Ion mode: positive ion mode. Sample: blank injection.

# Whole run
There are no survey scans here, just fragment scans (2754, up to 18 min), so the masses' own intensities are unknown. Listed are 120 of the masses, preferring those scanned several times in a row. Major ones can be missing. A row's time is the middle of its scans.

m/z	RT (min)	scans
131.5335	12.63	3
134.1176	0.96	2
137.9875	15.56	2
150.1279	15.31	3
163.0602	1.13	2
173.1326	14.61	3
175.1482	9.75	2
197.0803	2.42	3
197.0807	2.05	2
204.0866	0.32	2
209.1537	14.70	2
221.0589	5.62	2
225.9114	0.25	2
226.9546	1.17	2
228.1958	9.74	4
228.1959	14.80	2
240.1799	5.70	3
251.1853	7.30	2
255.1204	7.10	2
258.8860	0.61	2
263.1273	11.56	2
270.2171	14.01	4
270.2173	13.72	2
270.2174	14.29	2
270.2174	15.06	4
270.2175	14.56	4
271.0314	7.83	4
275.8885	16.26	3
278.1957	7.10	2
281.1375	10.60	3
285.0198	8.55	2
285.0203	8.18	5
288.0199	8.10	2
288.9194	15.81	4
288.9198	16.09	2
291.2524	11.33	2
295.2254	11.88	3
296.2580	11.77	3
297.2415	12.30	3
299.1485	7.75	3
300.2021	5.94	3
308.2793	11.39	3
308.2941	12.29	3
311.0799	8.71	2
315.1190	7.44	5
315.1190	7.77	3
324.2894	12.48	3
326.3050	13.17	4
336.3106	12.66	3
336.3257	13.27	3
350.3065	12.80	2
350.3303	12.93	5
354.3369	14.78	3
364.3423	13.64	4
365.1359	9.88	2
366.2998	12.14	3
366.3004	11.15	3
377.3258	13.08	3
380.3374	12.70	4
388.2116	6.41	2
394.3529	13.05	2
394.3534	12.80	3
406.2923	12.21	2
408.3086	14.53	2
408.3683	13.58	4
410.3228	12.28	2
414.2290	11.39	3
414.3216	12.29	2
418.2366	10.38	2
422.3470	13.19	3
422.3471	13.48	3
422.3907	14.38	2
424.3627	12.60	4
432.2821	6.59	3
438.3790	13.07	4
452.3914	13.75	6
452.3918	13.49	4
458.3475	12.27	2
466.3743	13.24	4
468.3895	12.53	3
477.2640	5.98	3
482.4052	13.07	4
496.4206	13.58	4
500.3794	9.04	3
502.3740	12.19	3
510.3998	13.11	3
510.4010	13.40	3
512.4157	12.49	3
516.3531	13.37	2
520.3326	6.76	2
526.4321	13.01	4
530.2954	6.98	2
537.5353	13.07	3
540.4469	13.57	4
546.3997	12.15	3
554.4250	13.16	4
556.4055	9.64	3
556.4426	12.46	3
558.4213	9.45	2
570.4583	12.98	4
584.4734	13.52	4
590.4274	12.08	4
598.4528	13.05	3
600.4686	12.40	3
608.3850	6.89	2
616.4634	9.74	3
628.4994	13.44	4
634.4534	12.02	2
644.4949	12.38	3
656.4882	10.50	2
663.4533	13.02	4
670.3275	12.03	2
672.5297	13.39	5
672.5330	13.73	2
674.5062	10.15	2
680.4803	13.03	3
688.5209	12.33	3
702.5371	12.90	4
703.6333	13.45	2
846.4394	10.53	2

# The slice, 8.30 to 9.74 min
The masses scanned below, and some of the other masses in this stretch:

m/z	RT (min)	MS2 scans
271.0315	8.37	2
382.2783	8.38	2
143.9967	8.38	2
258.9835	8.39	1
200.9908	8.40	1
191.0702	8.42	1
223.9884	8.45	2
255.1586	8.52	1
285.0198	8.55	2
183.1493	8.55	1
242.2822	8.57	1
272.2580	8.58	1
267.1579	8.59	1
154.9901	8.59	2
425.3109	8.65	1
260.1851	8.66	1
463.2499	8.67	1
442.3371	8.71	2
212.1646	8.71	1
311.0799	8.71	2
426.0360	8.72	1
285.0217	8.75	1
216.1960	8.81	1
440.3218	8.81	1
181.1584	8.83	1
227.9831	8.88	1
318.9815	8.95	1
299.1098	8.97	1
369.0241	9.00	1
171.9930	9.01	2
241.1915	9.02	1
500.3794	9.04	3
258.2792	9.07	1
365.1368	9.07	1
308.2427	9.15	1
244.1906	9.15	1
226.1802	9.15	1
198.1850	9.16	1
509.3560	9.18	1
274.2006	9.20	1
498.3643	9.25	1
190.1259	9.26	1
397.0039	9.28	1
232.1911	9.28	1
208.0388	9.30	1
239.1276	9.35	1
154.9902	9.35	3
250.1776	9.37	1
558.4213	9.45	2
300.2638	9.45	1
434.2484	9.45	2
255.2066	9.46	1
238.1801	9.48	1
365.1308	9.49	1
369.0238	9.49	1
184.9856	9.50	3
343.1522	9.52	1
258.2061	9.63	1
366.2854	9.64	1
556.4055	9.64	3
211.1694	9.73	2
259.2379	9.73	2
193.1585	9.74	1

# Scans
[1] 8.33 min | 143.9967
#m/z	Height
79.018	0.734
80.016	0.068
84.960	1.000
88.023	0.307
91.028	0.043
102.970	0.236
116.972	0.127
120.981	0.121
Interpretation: Likely calcium adduct ion: CaC3H6NO3+.

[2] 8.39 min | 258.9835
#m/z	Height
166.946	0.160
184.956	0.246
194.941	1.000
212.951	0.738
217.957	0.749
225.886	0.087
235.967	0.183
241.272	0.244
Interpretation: Likely inorganic or metal-containing ion.

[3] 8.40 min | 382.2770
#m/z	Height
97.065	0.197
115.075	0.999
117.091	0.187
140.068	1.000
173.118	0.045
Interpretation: Likely formula C18H36O7 ([M+NH4]+, ion C18H40NO7+). This scan alone may not settle the call.
Annotated peaks: m/z 97.065 C6H9O+ | m/z 115.075 C6H11O2+ | m/z 117.091 C6H13O2+ | m/z 173.118 C9H17O3+

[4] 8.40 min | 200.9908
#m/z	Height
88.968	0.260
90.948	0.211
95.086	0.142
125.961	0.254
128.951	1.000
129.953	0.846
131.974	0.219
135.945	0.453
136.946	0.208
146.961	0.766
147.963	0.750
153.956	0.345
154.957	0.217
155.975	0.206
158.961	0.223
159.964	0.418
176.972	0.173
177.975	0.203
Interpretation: Likely inorganic or metal-containing ion.

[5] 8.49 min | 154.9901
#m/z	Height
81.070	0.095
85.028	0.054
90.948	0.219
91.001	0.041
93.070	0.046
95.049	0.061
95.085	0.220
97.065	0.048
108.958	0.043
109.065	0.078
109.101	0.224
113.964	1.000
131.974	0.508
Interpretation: Likely iron adduct ion: FeC4H7N2O+.

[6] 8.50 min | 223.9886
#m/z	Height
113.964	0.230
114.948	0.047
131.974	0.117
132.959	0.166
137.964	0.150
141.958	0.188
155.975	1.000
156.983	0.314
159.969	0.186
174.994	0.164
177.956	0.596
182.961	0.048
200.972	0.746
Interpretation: Likely inorganic or metal-containing ion.

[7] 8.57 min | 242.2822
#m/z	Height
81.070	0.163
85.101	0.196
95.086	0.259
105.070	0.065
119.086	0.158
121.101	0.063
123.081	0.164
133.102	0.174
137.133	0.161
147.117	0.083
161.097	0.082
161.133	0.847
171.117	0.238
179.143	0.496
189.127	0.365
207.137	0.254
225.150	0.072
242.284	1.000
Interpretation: Formula: undetermined. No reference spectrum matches.

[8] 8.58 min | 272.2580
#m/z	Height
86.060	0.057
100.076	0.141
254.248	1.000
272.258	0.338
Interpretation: Likely formula C16H33NO2 ([M+H]+, ion C16H34NO2+).
Annotated peaks: m/z 86.060 C4H8NO+ | m/z 100.076 C5H10NO+ | m/z 254.248 C16H32NO+ loss of H2O | m/z 272.258 precursor
Candidates for C16H33NO2 [M+H]+, with the chance of each: CCCCCCCCCCCCN1CCOC(O)C1 (in silico) (0.11) | other (0.89)

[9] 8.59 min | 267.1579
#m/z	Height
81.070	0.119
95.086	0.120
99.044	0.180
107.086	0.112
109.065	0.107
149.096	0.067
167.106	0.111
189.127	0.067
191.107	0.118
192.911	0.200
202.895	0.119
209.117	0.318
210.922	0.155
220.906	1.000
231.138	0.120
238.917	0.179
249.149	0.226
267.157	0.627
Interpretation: Precursor loses 2 H2O to 231.138. Formula: undetermined. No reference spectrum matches.

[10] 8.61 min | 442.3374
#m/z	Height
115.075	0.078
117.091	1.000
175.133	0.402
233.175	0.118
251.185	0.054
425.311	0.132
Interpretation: [M+NH4]+ of C21H44O8, probably PPG (7), CC(O)COC(C)COC(C)COC(C)COC(C)COC(C)COC(C)CO. Class: Organooxygen compounds.
Annotated peaks: m/z 115.075 C6H11O2+ | m/z 117.091 C6H13O2+ | m/z 175.133 C9H19O3+ | m/z 233.175 C12H25O4+ | m/z 251.185 C12H27O5+ | m/z 425.311 C21H45O8+ loss of NH3
Candidates for C21H44O8 [M+NH4]+, with the chance of each: PPG (7), CC(O)COC(C)COC(C)COC(C)COC(C)COC(C)COC(C)CO (0.76) | CC(O)COCC(C)OCC(C)OCC(C)OCC(C)OCC(C)OCC(C)O (0.04) | other (0.20)

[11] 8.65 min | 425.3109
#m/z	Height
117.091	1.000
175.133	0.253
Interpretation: Elutes with scan 10, and the two masses fit one molecule, C21H44O8, as [M+NH4]+ there and [M+H]+ here. Tentatively PPG (7), CC(O)COC(C)COC(C)COC(C)COC(C)COC(C)COC(C)CO (C21H44O8, [M+H]+). Class: Organooxygen compounds.
Annotated peaks: m/z 117.091 C6H13O2+ | m/z 175.133 C9H19O3+
Candidates for C21H44O8 [M+H]+, with the chance of each: PPG (7), CC(O)COC(C)COC(C)COC(C)COC(C)COC(C)COC(C)CO (0.68) | CC(O)COCC(C)OCC(C)OCC(C)OCC(C)OCC(C)OCC(C)O (0.07) | OCCCOCCCOCCCOCCCOCCCOCCCOCCCO (0.06) | other (0.19)

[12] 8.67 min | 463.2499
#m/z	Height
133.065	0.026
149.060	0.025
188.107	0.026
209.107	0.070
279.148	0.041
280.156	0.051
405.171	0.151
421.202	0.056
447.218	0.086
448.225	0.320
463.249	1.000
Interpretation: Precursor loses C3H6 to 421.202. Candidate ion formulas, none certain: C29H36ClN2O+ 0.26. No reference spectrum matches.

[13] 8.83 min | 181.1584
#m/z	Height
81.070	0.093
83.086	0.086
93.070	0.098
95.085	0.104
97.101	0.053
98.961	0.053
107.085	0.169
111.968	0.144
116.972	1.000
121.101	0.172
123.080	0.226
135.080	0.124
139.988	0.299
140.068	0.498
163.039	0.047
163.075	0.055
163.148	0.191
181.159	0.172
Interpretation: Composition C12H21O+; not identified further. Much of the strong signal is not assigned to this ion.

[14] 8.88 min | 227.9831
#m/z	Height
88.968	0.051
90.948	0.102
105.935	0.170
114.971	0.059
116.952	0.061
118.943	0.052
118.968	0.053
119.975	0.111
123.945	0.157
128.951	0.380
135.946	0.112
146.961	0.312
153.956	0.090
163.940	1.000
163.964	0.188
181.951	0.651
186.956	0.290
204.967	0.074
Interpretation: Likely inorganic or metal-containing ion.

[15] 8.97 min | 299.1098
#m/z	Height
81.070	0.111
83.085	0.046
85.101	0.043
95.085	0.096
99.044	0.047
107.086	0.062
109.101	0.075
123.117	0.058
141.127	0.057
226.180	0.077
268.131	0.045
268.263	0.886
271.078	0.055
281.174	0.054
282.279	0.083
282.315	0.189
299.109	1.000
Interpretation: Composition C12H20NaO7+; not identified further. This ion alone may not settle the call.

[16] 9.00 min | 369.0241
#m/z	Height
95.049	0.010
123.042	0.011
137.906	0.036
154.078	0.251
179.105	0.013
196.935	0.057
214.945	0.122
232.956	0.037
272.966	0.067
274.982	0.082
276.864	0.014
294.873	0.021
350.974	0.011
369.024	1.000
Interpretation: Likely inorganic or metal-containing ion.

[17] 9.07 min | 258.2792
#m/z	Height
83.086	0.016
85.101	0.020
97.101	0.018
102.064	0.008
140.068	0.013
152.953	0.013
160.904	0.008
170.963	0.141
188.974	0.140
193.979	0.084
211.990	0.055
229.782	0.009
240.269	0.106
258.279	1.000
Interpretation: Likely formula C16H35NO ([M+H]+, ion C16H36NO+).

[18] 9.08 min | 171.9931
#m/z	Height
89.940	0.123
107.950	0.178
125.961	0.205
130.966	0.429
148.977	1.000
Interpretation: Likely inorganic or metal-containing ion.

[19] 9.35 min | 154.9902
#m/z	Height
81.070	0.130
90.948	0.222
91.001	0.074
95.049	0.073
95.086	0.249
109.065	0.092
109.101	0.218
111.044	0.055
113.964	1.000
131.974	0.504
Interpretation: Likely iron adduct ion: FeC4H7N2O+.

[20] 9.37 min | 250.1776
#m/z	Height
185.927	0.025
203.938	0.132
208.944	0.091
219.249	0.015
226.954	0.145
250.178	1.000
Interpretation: Likely inorganic or metal-containing ion.

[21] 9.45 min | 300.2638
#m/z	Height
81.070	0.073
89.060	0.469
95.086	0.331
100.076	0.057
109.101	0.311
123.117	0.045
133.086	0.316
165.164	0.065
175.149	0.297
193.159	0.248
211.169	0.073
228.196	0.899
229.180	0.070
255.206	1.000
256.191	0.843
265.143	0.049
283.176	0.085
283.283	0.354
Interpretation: Precursor loses C2H7N to 255.206. Formula: undetermined. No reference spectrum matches.

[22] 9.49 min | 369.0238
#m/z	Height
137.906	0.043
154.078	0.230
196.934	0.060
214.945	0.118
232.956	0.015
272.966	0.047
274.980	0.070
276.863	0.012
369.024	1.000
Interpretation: Likely inorganic or metal-containing ion.

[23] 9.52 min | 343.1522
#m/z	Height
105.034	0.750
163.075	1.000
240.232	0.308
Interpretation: Likely Di(propylene glycol) dibenzoate, CC(COCC(C)OC(=O)c1ccccc1)OC(=O)c1ccccc1 or a close isomer (C20H22O5, [M+H]+). Class: Benzene and substituted derivatives.
Annotated peaks: m/z 105.034 C7H5O+ | m/z 163.075 C10H11O2+
Candidates for C20H22O5 [M+H]+, with the chance of each: Di(propylene glycol) dibenzoate, CC(COCC(C)OC(=O)c1ccccc1)OC(=O)c1ccccc1 (0.30) | 2-(2-benzoyloxypropoxy)propyl benzoate, CC(COC(=O)c1ccccc1)OCC(C)OC(=O)c1ccccc1 (0.11) | 3-(3-benzoyloxypropoxy)propyl benzoate, O=C(OCCCOCCCOC(=O)c1ccccc1)c1ccccc1 (0.10) | 2-(1-benzoyloxypropan-2-yloxy)propyl benzoate, CC(COC(=O)c1ccccc1)OC(C)COC(=O)c1ccccc1 (0.09) | other (0.40)

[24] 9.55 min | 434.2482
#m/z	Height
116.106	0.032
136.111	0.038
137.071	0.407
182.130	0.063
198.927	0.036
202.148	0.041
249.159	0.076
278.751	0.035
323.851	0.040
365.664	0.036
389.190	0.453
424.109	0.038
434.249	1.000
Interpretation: Precursor loses C2H7N to 389.190. Formula: undetermined. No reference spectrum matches.

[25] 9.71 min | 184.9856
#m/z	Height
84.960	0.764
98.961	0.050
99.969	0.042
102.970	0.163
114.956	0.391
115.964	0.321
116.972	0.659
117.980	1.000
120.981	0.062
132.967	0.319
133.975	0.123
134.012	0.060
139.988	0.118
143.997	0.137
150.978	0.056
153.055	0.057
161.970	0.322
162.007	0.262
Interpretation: Likely inorganic or metal-containing ion.

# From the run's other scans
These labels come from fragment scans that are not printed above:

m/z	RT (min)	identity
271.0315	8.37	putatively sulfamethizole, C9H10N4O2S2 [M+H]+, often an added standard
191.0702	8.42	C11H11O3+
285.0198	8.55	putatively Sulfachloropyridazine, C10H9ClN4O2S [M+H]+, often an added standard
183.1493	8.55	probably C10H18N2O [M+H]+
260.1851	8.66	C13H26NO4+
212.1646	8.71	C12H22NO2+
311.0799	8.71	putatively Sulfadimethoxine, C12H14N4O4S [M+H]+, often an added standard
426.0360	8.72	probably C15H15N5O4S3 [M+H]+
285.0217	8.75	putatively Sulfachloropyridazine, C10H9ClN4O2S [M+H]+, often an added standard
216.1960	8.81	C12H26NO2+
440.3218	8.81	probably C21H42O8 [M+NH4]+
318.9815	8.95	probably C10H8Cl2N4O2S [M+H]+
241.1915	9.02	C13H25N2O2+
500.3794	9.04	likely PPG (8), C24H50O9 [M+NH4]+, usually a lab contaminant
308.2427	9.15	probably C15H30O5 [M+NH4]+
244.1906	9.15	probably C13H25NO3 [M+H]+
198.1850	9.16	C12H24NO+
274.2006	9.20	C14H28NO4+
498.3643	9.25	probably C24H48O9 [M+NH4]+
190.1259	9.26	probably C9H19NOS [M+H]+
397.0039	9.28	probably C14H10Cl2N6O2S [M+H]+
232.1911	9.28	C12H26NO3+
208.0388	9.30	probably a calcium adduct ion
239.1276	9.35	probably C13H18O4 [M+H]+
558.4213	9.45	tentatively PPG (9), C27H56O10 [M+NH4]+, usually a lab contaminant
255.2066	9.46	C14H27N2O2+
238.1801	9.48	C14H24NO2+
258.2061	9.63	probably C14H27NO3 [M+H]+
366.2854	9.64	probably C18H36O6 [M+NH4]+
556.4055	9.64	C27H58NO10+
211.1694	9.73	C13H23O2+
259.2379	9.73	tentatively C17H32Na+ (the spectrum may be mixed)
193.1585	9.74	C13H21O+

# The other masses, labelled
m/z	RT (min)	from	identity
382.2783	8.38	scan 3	probably C18H36O7 [M+NH4]+
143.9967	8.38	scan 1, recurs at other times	probably a calcium adduct ion (perhaps background, or a peak's tail)
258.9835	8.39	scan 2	probably an inorganic or metal-containing ion
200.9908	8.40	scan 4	probably an inorganic or metal-containing ion
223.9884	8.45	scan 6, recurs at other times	probably an inorganic or metal-containing ion (perhaps background, or a peak's tail)
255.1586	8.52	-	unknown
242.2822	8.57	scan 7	unknown
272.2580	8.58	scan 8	probably C16H33NO2 [M+H]+
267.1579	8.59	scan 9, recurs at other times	unknown (perhaps background, or a peak's tail)
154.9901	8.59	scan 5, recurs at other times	probably an iron adduct ion (perhaps background, or a peak's tail)
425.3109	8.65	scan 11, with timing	probably [M+H]+ of the molecule that gives 442.3371 (likely PPG (7)), usually a lab contaminant
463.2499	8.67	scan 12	unknown
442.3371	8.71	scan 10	likely PPG (7), C21H44O8 [M+NH4]+, usually a lab contaminant
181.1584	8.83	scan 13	probably C12H21O+ (the spectrum may be mixed)
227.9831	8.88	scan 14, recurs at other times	probably an inorganic or metal-containing ion (perhaps background, or a peak's tail)
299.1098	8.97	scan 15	probably C12H20NaO7+
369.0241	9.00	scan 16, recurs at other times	probably an inorganic or metal-containing ion (perhaps background, or a peak's tail)
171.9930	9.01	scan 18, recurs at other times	probably an inorganic or metal-containing ion (perhaps background, or a peak's tail)
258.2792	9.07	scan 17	probably C16H35NO [M+H]+
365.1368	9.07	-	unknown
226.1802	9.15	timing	probably [M+H-H2O]+ of the molecule that gives 244.1906 (C13H25NO3)
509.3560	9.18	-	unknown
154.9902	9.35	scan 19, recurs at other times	probably an iron adduct ion (perhaps background, or a peak's tail)
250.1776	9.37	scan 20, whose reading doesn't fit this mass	unknown
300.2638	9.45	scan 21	unknown
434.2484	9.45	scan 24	unknown
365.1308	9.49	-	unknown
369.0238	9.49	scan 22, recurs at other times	probably an inorganic or metal-containing ion (perhaps background, or a peak's tail)
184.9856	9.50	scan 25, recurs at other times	probably an inorganic or metal-containing ion (perhaps background, or a peak's tail)
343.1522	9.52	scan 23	likely Di(propylene glycol) dibenzoate or an isomer, C20H22O5 [M+H]+, usually a lab contaminant

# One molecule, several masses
- At 8.71 min, 2 masses probably come from one molecule, likely PPG (7) (C21H44O8), usually a lab contaminant: 442.3371 [M+NH4]+ and 425.3109 [M+H]+.
- At 9.15 min, 2 masses probably come from one molecule, C13H25NO3: 244.1906 [M+H]+ and 226.1802 [M+H-H2O]+.